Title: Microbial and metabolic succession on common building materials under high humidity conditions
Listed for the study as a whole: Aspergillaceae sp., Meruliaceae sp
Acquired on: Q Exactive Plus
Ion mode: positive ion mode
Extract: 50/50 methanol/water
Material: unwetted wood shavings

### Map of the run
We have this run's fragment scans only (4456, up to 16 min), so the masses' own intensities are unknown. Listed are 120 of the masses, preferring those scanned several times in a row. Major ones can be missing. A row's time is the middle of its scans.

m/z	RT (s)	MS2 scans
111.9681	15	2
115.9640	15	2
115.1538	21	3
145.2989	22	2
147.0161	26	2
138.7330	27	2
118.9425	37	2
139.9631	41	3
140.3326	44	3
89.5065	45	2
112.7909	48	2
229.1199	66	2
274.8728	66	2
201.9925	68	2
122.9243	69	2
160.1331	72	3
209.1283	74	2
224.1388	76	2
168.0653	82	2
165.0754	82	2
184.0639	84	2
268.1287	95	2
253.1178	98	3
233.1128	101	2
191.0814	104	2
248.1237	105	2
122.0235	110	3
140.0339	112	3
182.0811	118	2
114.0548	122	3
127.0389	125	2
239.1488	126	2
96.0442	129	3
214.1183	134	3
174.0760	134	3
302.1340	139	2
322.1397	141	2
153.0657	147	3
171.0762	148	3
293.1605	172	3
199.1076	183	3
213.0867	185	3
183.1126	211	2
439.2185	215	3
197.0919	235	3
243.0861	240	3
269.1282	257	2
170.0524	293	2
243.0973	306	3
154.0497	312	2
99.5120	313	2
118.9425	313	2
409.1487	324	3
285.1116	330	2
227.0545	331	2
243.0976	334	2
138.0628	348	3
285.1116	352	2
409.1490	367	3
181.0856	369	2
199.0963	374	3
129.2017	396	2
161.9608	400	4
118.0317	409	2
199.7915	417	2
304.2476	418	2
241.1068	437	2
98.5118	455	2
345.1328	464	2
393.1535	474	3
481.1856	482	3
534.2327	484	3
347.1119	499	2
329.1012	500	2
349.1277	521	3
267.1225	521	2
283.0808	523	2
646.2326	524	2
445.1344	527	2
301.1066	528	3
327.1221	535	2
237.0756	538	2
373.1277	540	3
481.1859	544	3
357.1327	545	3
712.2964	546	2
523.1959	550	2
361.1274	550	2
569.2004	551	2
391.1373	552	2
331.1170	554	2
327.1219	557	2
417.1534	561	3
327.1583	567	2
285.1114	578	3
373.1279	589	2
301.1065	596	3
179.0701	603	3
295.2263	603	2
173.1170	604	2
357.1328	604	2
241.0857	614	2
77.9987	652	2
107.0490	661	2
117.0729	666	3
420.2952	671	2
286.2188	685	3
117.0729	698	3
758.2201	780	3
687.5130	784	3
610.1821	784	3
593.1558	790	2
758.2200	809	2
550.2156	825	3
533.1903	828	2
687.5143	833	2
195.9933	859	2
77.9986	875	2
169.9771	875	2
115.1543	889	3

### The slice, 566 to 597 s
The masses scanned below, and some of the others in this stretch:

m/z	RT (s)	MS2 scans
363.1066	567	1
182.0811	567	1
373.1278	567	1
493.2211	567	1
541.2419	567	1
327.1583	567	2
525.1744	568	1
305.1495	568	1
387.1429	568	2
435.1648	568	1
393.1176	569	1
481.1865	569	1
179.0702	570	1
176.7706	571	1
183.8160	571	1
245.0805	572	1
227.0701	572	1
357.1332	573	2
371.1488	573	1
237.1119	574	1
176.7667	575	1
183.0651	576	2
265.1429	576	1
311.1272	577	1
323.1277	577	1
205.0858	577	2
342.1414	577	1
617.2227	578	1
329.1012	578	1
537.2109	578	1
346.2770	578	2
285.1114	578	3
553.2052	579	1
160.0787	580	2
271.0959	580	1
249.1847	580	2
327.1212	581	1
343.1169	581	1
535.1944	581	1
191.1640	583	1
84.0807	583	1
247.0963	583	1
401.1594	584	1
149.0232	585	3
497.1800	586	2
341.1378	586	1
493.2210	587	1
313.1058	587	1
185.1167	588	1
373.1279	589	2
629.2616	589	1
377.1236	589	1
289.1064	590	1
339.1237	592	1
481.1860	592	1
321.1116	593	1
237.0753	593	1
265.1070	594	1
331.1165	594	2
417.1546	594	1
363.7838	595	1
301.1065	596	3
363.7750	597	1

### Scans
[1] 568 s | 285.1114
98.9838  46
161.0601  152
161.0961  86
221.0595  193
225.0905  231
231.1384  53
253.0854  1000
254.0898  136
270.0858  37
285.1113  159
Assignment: Ion formula C17H17O4+; adduct and structure open. Estimated probability 1.00.
Peak formulas, by exact mass:
  285.1113: precursor
  253.0854: C16H13O3+
  225.0905: C15H13O2+
  221.0595: C15H9O2+
  161.0961: C11H13O+
  161.0601: C10H9O2+

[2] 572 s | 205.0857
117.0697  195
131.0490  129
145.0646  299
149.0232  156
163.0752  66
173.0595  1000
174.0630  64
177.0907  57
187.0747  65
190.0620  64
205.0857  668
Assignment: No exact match. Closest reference: Sinapyl alcohol, COc1cc(C=CCO)cc(OC)c1O ([M+H-H2O]+ 193.0859), shifted by +12.0000 (+C). That gives C12H13O3+. The link is tentative.
Peak formulas, by exact mass:
  205.0857: precursor
  177.0907: C11H13O2+
  173.0595: C11H9O2+
  145.0646: C10H9O+
  131.0490: C9H7O+
  117.0697: C9H9+

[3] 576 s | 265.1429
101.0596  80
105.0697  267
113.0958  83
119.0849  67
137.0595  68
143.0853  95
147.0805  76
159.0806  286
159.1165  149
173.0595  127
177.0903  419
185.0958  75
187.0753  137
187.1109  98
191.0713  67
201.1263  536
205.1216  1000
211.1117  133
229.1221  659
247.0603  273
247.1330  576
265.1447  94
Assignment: Ion formula C15H21O4+; adduct and structure open. Estimated probability 1.00.
Peak formulas, by exact mass:
  265.1447: precursor
  247.1330: C15H19O3+
  229.1221: C15H17O2+
  211.1117: C15H15O+
  205.1216: C13H17O2+
  201.1263: C14H17O+
  187.1109: C13H15O+
  187.0753: C12H11O2+
  185.0958: C13H13O+
  177.0903: C11H13O2+
  159.1165: C12H15+
  159.0806: C11H11O+
  147.0805: C10H11O+
  143.0853: C11H11+
  137.0595: C8H9O2+
  119.0849: C9H11+
  113.0958: C7H13O+
  105.0697: C8H9+
  101.0596: C5H9O2+

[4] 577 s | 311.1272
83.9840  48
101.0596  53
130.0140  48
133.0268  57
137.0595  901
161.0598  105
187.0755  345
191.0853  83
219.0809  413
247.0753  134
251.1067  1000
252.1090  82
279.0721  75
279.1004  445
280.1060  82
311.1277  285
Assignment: Ion formula C19H19O4+; adduct and structure open. Estimated probability 0.99.
Peak formulas, by exact mass:
  311.1277: precursor
  279.1004: C18H15O3+
  251.1067: C17H15O2+
  247.0753: C17H11O2+
  219.0809: C16H11O+
  191.0853: C15H11+
  187.0755: C12H11O2+
  161.0598: C10H9O2+
  137.0595: C8H9O2+
  101.0596: C5H9O2+

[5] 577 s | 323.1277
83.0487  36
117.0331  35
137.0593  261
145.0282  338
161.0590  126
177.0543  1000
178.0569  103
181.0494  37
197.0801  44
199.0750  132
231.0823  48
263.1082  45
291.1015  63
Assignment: Ion formula C20H19O4+; adduct and structure open. Estimated probability 0.99.
Ranked candidates for C20H18O4 [M+H]+:
  CC=CC#CC#CC=CCOC(=O)C=Cc1ccc(O)c(OC)c1 0.14
  COc1cc(C=CC(=O)CC(=O)C=Cc2ccccc2)ccc1O 0.07
  none of these 0.79
Peak formulas, by exact mass:
  291.1015: C19H15O3+
  199.0750: C13H11O2+
  197.0801: C10H13O4+
  177.0543: C10H9O3+
  161.0590: C10H9O2+
  145.0282: C9H5O2+
  137.0593: C8H9O2+

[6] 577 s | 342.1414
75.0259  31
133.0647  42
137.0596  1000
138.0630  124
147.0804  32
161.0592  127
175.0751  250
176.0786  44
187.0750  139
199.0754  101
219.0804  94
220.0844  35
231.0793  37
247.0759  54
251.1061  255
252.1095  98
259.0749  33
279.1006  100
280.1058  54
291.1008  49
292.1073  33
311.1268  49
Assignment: Best ion formula, uncertain: C20H21O5+. What was isolated is the M+1 isotope of that ion. Estimated probability 0.89.

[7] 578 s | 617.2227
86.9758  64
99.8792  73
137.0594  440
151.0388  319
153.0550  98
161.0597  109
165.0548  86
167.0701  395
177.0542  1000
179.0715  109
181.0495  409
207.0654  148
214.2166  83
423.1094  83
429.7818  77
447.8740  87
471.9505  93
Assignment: Best ion formula, uncertain: C31H37O13+. Estimated probability 0.68.
Peak formulas, by exact mass:
  423.1094: C23H19O8+
  207.0654: C11H11O4+
  181.0495: C9H9O4+
  177.0542: C10H9O3+
  167.0701: C9H11O3+
  165.0548: C9H9O3+
  161.0597: C10H9O2+
  153.0550: C8H9O3+
  151.0388: C8H7O3+
  137.0594: C8H9O2+

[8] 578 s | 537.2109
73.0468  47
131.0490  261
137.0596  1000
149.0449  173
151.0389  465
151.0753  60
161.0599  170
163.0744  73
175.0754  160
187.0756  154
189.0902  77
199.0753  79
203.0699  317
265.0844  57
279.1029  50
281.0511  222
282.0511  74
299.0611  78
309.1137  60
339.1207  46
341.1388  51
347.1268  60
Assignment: Ion formula C30H33O9+; adduct and structure open. Estimated probability 0.94.
Peak formulas, by exact mass:
  347.1268: C22H19O4+
  341.1388: C20H21O5+
  339.1207: C20H19O5+
  279.1029: C18H15O3+
  265.0844: C17H13O3+
  203.0699: C12H11O3+
  199.0753: C13H11O2+
  189.0902: C12H13O2+
  187.0756: C12H11O2+
  175.0754: C11H11O2+
  163.0744: C10H11O2+
  161.0599: C10H9O2+
  151.0753: C9H11O2+
  151.0389: C8H7O3+
  149.0449: C5H9O5+
  137.0596: C8H9O2+
  131.0490: C9H7O+

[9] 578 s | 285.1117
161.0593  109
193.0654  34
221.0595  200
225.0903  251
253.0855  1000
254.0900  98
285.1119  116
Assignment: Ion formula C17H17O4+; adduct and structure open. Estimated probability 1.00.
Peak formulas, by exact mass:
  285.1119: precursor
  253.0855: C16H13O3+
  225.0903: C15H13O2+
  221.0595: C15H9O2+
  161.0593: C10H9O2+

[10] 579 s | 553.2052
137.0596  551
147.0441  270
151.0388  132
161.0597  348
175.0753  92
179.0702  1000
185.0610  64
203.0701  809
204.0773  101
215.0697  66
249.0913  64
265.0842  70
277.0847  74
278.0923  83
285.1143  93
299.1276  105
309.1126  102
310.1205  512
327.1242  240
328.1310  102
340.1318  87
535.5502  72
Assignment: Best ion formula, uncertain: C30H33O10+. Estimated probability 0.77.
Peak formulas, by exact mass:
  328.1310: C19H20O5+•
  327.1242: C19H19O5+
  310.1205: C19H18O4+•
  309.1126: C19H17O4+
  299.1276: C18H19O4+
  277.0847: C18H13O3+
  265.0842: C17H13O3+
  249.0913: C17H13O2+
  215.0697: C13H11O3+
  204.0773: C12H12O3+•
  203.0701: C12H11O3+
  179.0702: C10H11O3+
  175.0753: C11H11O2+
  161.0597: C10H9O2+
  151.0388: C8H7O3+
  147.0441: C9H7O2+
  137.0596: C8H9O2+

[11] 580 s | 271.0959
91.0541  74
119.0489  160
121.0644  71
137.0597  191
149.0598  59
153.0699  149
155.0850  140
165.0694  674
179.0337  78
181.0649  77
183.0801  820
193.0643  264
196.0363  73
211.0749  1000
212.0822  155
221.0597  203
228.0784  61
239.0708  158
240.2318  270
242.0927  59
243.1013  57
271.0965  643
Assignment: Ion formula C16H15O4+; adduct and structure open. Estimated probability 1.00. Class: Stilbenes.
Peak formulas, by exact mass:
  271.0965: precursor
  243.1013: C15H15O3+
  239.0708: C15H11O3+
  221.0597: C15H9O2+
  212.0822: C14H12O2+•
  211.0749: C14H11O2+
  193.0643: C14H9O+
  183.0801: C13H11O+
  181.0649: C13H9O+
  179.0337: C9H7O4+
  165.0694: C13H9+
  155.0850: C12H11+
  153.0699: C12H9+
  149.0598: C9H9O2+
  137.0597: C8H9O2+
  121.0644: C8H9O+
  119.0489: C8H7O+
  91.0541: C7H7+

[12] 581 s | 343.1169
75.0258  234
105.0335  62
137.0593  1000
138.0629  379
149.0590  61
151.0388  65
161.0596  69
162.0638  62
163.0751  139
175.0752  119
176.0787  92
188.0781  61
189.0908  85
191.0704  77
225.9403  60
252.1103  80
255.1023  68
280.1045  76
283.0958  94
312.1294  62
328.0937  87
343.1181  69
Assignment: Likely formula C19H18O6 ([M+H]+, ion C19H19O6+). Estimated probability 0.79.
Peak formulas, by exact mass:
  343.1181: precursor
  283.0958: C17H15O4+
  255.1023: C16H15O3+
  191.0704: C11H11O3+
  189.0908: C12H13O2+
  175.0752: C11H11O2+
  163.0751: C10H11O2+
  161.0596: C10H9O2+
  151.0388: C8H7O3+
  149.0590: C9H9O2+
  137.0593: C8H9O2+
  105.0335: C7H5O+

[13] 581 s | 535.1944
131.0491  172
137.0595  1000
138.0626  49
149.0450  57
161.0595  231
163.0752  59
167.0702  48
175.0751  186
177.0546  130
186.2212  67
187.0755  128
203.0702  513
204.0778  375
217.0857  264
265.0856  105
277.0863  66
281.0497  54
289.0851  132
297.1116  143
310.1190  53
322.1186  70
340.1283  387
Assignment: Likely formula C30H30O9 ([M+H]+, ion C30H31O9+). Estimated probability 0.72.
Ranked candidates for C30H30O9 [M+H]+:
  COc1cc(C2Oc3c(OC)cc(C4Oc5c(OC)cc(C=CC=O)cc5C4CO)cc3C2CO)ccc1O 0.08
  COc1cc(C=C(CO)Oc2ccc(C3Oc4c(OC)cc(C=CC=O)cc4C3CO)cc2OC)ccc1O (in silico) 0.06
  COC(=O)C=Cc1ccc(OC(CO)C(Oc2ccc(C=CC(=O)OC)cc2)c2ccc(O)c(OC)c2)cc1 0.03
  none of these 0.83
Peak formulas, by exact mass:
  340.1283: C20H20O5+•
  297.1116: C18H17O4+
  289.0851: C19H13O3+
  277.0863: C18H13O3+
  265.0856: C17H13O3+
  217.0857: C13H13O3+
  204.0778: C12H12O3+•
  203.0702: C12H11O3+
  187.0755: C12H11O2+
  177.0546: C10H9O3+
  175.0751: C11H11O2+
  167.0702: C9H11O3+
  163.0752: C10H11O2+
  161.0595: C10H9O2+
  149.0450: C5H9O5+
  137.0595: C8H9O2+
  131.0491: C9H7O+

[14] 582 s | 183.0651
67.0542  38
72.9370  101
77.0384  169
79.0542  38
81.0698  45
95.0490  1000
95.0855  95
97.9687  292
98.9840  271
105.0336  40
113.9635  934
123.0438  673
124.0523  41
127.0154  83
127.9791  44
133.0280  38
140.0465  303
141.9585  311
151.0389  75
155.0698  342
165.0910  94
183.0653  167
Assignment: Likely formula C9H10O4 ([M+H]+, ion C9H11O4+). Estimated probability 0.99.
Ranked candidates for C9H10O4 [M+H]+:
  Syringaldehyde, COc1cc(C=O)cc(OC)c1O 0.38
  none of these 0.62
Peak formulas, by exact mass:
  183.0653: precursor
  155.0698: C8H11O3+
  151.0389: C8H7O3+
  140.0465: C7H8O3+•
  123.0438: C7H7O2+
  105.0336: C7H5O+
  95.0855: C7H11+
  95.0490: C6H7O+
  81.0698: C6H9+
  77.0384: C6H5+

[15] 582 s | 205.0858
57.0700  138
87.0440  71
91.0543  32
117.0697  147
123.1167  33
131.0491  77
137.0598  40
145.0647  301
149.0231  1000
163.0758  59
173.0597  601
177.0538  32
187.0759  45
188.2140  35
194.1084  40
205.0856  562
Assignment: Ion formula C12H13O3+; adduct and structure open. Estimated probability 1.00.
Peak formulas, by exact mass:
  205.0856: precursor
  187.0759: C12H11O2+
  173.0597: C11H9O2+
  163.0758: C10H11O2+
  149.0231: C8H5O3+
  145.0647: C10H9O+
  131.0491: C9H7O+
  117.0697: C9H9+
  87.0440: C4H7O2+
  57.0700: C4H9+

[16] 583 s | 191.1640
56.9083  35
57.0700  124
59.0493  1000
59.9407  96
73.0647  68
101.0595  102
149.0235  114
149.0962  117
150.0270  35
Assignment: Likely formula C10H22O3 ([M+H]+, ion C10H23O3+). Estimated probability 0.93. Class: Organooxygen compounds.
Ranked candidates for C10H22O3 [M+H]+:
  1-(1-butoxypropan-2-yloxy)propan-2-ol, CCCCOCC(C)OCC(C)O 0.17
  3-(3-butoxypropoxy)propan-1-ol, CCCCOCCCOCCCO (in silico) 0.03
  none of these 0.80
Peak formulas, by exact mass:
  101.0595: C5H9O2+
  73.0647: C4H9O+
  59.0493: C3H7O+
  57.0700: C4H9+

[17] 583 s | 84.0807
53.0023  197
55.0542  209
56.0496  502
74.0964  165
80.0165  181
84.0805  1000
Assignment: Likely formula C5H9N ([M+H]+, ion C5H10N+). Estimated probability 0.98.
Ranked candidates for C5H9N [M+H]+:
  Pentanenitrile, CCCCC#N 0.30
  2-methyl-1-azabicyclo[1.1.1]pentane, CC1C2CN1C2 0.11
  1-methyl-1-azaspiro[2.2]pentane, CN1CC12CC2 0.08
  none of these 0.51
Peak formulas, by exact mass:
  84.0805: precursor
  56.0496: C3H6N+
  55.0542: C4H7+

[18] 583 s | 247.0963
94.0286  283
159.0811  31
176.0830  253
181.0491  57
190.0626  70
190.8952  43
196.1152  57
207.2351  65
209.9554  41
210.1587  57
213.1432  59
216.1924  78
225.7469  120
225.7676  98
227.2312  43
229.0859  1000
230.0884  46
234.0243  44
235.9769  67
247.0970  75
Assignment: Best ion formula, uncertain: C14H15O4+. Estimated probability 0.77.
Peak formulas, by exact mass:
  247.0970: precursor
  229.0859: C14H13O3+
  181.0491: C9H9O4+
  176.0830: C11H12O2+•

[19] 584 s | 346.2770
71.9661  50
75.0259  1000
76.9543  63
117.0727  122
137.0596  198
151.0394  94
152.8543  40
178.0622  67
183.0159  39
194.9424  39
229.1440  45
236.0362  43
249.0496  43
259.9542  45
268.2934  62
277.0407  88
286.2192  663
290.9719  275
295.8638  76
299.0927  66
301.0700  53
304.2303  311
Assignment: Neutral losses: C3H6 to 304.2303. Formula candidates: C19H40NO2S+, score 0.11.

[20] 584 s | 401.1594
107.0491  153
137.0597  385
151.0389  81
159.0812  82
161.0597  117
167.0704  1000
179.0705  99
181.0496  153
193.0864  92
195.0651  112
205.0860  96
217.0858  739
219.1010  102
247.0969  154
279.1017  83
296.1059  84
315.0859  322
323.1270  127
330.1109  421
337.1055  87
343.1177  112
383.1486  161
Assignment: Ion formula C22H25O7+; adduct and structure open. Estimated probability 1.00.
Peak formulas, by exact mass:
  383.1486: C22H23O6+
  343.1177: C19H19O6+
  337.1055: C20H17O5+
  330.1109: C18H18O6+•
  323.1270: C20H19O4+
  315.0859: C17H15O6+
  279.1017: C18H15O3+
  247.0969: C14H15O4+
  219.1010: C13H15O3+
  217.0858: C13H13O3+
  205.0860: C12H13O3+
  195.0651: C10H11O4+
  193.0864: C11H13O3+
  181.0496: C9H9O4+
  179.0705: C10H11O3+
  167.0704: C9H11O3+
  161.0597: C10H9O2+
  159.0812: C11H11O+
  151.0389: C8H7O3+
  137.0597: C8H9O2+
  107.0491: C7H7O+

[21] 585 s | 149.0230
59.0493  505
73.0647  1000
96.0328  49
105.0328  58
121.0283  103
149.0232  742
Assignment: Ion formula C8H5O3+; adduct and structure open. Possibly formed in the source. Some main peaks are unassigned, so the spectrum may be mixed.

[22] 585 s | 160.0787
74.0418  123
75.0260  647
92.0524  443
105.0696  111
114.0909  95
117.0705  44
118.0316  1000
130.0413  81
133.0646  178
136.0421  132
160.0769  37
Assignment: Best ion formula, uncertain: C7H14NOS+. Estimated probability 0.57.
Peak formulas, by exact mass:
  118.0316: C4H8NOS+
  114.0909: C6H12NO+
  92.0524: C3H10NS+
  75.0260: C3H7S+

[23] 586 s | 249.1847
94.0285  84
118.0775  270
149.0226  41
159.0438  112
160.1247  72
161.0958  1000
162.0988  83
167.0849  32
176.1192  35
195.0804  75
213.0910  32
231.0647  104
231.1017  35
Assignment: Ion formula C16H25O2+; adduct and structure open. This scan alone may not settle the call. Estimated probability 0.96.
Ranked candidates for C16H24O2 [M+H]+:
  [2-(Dimethoxymethyl)-1-heptenyl]benzene, CCCCCC(=Cc1ccccc1)C(OC)OC 0.17
  none of these 0.83
Peak formulas, by exact mass:
  161.0958: C11H13O+
  118.0775: C9H10+•

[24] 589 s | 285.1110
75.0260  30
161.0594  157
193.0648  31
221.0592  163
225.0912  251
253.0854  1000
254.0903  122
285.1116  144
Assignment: Ion formula C17H17O4+; adduct and structure open. Estimated probability 1.00.
Peak formulas, by exact mass:
  285.1116: precursor
  253.0854: C16H13O3+
  225.0912: C15H13O2+
  221.0592: C15H9O2+
  161.0594: C10H9O2+

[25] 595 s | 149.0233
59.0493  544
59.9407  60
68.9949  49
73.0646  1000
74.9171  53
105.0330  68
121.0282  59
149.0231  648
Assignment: Ion formula C8H5O3+; adduct and structure open. Possibly formed in the source. Some main peaks are unassigned, so the spectrum may be mixed.

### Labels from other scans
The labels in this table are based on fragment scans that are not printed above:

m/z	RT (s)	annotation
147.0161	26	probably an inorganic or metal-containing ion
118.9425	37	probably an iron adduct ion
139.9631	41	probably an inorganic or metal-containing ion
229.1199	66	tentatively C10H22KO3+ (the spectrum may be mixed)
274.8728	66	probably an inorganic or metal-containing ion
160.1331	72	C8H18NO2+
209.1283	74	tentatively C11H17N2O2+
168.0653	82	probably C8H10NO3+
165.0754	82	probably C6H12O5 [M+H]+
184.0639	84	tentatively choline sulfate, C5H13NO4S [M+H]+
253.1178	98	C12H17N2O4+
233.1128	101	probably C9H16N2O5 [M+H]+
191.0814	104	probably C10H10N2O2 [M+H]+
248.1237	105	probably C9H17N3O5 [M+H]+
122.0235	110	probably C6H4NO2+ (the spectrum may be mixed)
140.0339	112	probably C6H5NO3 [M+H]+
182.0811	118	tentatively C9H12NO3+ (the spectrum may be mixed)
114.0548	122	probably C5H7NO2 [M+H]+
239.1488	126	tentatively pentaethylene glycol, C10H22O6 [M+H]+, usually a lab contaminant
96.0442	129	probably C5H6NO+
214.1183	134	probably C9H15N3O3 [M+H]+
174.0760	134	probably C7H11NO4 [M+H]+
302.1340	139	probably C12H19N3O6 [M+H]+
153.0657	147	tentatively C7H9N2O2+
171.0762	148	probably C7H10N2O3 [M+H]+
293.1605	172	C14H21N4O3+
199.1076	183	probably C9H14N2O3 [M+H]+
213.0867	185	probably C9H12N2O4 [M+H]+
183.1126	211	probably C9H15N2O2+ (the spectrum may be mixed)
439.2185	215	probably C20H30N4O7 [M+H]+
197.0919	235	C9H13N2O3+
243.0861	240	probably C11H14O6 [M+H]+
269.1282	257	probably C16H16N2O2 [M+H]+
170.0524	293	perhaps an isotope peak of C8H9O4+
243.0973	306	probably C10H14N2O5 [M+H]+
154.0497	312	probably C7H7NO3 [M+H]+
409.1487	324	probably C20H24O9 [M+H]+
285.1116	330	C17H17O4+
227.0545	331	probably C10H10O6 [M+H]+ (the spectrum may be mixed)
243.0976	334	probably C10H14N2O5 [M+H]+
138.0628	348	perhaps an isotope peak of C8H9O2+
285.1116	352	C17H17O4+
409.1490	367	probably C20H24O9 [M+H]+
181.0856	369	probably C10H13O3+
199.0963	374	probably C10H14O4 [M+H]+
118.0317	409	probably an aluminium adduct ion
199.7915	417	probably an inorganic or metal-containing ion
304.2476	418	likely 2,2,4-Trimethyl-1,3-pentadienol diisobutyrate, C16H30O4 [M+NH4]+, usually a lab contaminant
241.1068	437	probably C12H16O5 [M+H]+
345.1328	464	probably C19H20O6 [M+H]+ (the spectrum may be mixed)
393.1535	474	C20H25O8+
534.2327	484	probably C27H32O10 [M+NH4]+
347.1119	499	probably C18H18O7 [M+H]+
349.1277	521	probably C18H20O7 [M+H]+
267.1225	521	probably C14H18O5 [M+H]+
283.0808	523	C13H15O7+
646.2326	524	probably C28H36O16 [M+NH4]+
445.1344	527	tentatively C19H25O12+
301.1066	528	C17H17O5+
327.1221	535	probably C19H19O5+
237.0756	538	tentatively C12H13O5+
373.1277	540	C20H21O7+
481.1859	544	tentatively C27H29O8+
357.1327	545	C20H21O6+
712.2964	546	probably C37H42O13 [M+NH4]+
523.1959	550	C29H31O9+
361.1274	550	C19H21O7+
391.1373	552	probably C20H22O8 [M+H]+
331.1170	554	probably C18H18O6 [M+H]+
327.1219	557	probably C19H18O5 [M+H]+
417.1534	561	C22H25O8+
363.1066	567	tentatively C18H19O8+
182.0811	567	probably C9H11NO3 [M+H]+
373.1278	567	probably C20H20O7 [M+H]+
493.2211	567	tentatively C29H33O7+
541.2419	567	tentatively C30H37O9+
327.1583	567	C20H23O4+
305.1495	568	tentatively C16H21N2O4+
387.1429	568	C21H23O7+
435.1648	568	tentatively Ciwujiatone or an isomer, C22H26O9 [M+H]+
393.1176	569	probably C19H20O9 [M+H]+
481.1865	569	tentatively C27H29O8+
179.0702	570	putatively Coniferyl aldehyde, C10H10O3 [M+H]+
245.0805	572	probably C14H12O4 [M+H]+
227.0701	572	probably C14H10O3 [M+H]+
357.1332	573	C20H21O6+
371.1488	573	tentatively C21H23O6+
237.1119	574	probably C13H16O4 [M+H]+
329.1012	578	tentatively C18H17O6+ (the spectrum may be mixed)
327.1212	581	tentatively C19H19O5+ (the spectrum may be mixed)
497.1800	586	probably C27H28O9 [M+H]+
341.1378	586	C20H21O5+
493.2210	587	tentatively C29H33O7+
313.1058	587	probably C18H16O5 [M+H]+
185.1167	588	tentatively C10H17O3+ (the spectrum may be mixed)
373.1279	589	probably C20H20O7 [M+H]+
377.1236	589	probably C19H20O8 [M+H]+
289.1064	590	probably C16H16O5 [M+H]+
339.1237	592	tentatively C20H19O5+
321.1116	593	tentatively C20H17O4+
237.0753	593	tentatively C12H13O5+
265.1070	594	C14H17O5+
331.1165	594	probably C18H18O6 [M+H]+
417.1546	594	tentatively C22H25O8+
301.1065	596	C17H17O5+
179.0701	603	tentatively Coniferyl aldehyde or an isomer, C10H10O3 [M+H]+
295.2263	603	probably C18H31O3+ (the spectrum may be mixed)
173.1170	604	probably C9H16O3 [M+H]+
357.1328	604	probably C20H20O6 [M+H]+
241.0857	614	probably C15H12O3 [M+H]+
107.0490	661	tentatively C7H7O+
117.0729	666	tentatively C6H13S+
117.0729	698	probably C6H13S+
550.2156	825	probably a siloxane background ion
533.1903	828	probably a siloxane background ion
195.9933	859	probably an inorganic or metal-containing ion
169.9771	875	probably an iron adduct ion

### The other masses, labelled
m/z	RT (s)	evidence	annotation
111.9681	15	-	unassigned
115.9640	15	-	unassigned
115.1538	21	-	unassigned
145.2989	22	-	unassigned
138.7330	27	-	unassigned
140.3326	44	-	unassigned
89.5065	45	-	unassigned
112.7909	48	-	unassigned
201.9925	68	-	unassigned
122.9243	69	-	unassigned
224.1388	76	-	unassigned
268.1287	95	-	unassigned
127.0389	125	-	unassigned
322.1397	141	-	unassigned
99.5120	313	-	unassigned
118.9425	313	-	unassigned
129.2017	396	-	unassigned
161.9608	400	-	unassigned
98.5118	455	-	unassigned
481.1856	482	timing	probably [M+H-2H2O]+ of the molecule that gives 534.2327 (C27H32O10)
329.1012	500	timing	probably [M+H-H2O]+ of the molecule that gives 347.1119 (C18H18O7)
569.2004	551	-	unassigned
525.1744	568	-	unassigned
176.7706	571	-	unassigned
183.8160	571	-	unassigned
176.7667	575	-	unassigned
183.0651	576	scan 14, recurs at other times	probably C9H10O4 [M+H]+ (perhaps background, or a peak's tail)
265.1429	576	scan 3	C15H21O4+
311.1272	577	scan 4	C19H19O4+
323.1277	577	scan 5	C20H19O4+
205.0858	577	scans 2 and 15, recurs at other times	C12H13O3+ (perhaps background, or a peak's tail)
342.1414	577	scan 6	perhaps an isotope peak of C20H21O5+
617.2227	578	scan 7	tentatively C31H37O13+
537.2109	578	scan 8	C30H33O9+
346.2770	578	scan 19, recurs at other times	unassigned (perhaps background, or a peak's tail)
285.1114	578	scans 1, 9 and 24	C17H17O4+
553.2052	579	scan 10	tentatively C30H33O10+
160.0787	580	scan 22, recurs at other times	tentatively C7H14NOS+ (perhaps background, or a peak's tail)
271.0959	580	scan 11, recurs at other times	C16H15O4+ (perhaps background, or a peak's tail)
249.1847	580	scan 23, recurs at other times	probably C16H25O2+ (perhaps background, or a peak's tail)
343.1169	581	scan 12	probably C19H18O6 [M+H]+
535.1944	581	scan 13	probably C30H30O9 [M+H]+
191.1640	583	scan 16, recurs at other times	probably C10H22O3 [M+H]+ (perhaps background, or a peak's tail)
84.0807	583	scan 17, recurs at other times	probably C5H9N [M+H]+ (perhaps background, or a peak's tail)
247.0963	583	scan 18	tentatively C14H15O4+
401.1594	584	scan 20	C22H25O7+
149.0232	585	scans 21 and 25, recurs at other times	probably C8H5O3+ (the spectrum may be mixed) (perhaps background, or a peak's tail)
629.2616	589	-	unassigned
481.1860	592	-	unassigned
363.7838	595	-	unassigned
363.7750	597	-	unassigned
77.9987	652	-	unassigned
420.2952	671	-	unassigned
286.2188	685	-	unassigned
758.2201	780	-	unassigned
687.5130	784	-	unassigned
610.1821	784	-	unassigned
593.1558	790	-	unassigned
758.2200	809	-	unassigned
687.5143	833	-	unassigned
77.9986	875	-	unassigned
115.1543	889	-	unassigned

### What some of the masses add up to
- At 484 s, 2 masses probably come from one molecule, C27H32O10: 534.2327 [M+NH4]+ and 481.1856 [M+H-2H2O]+.
- At 499 s, 2 masses probably come from one molecule, C18H18O7: 347.1119 [M+H]+ and 329.1012 [M+H-H2O]+.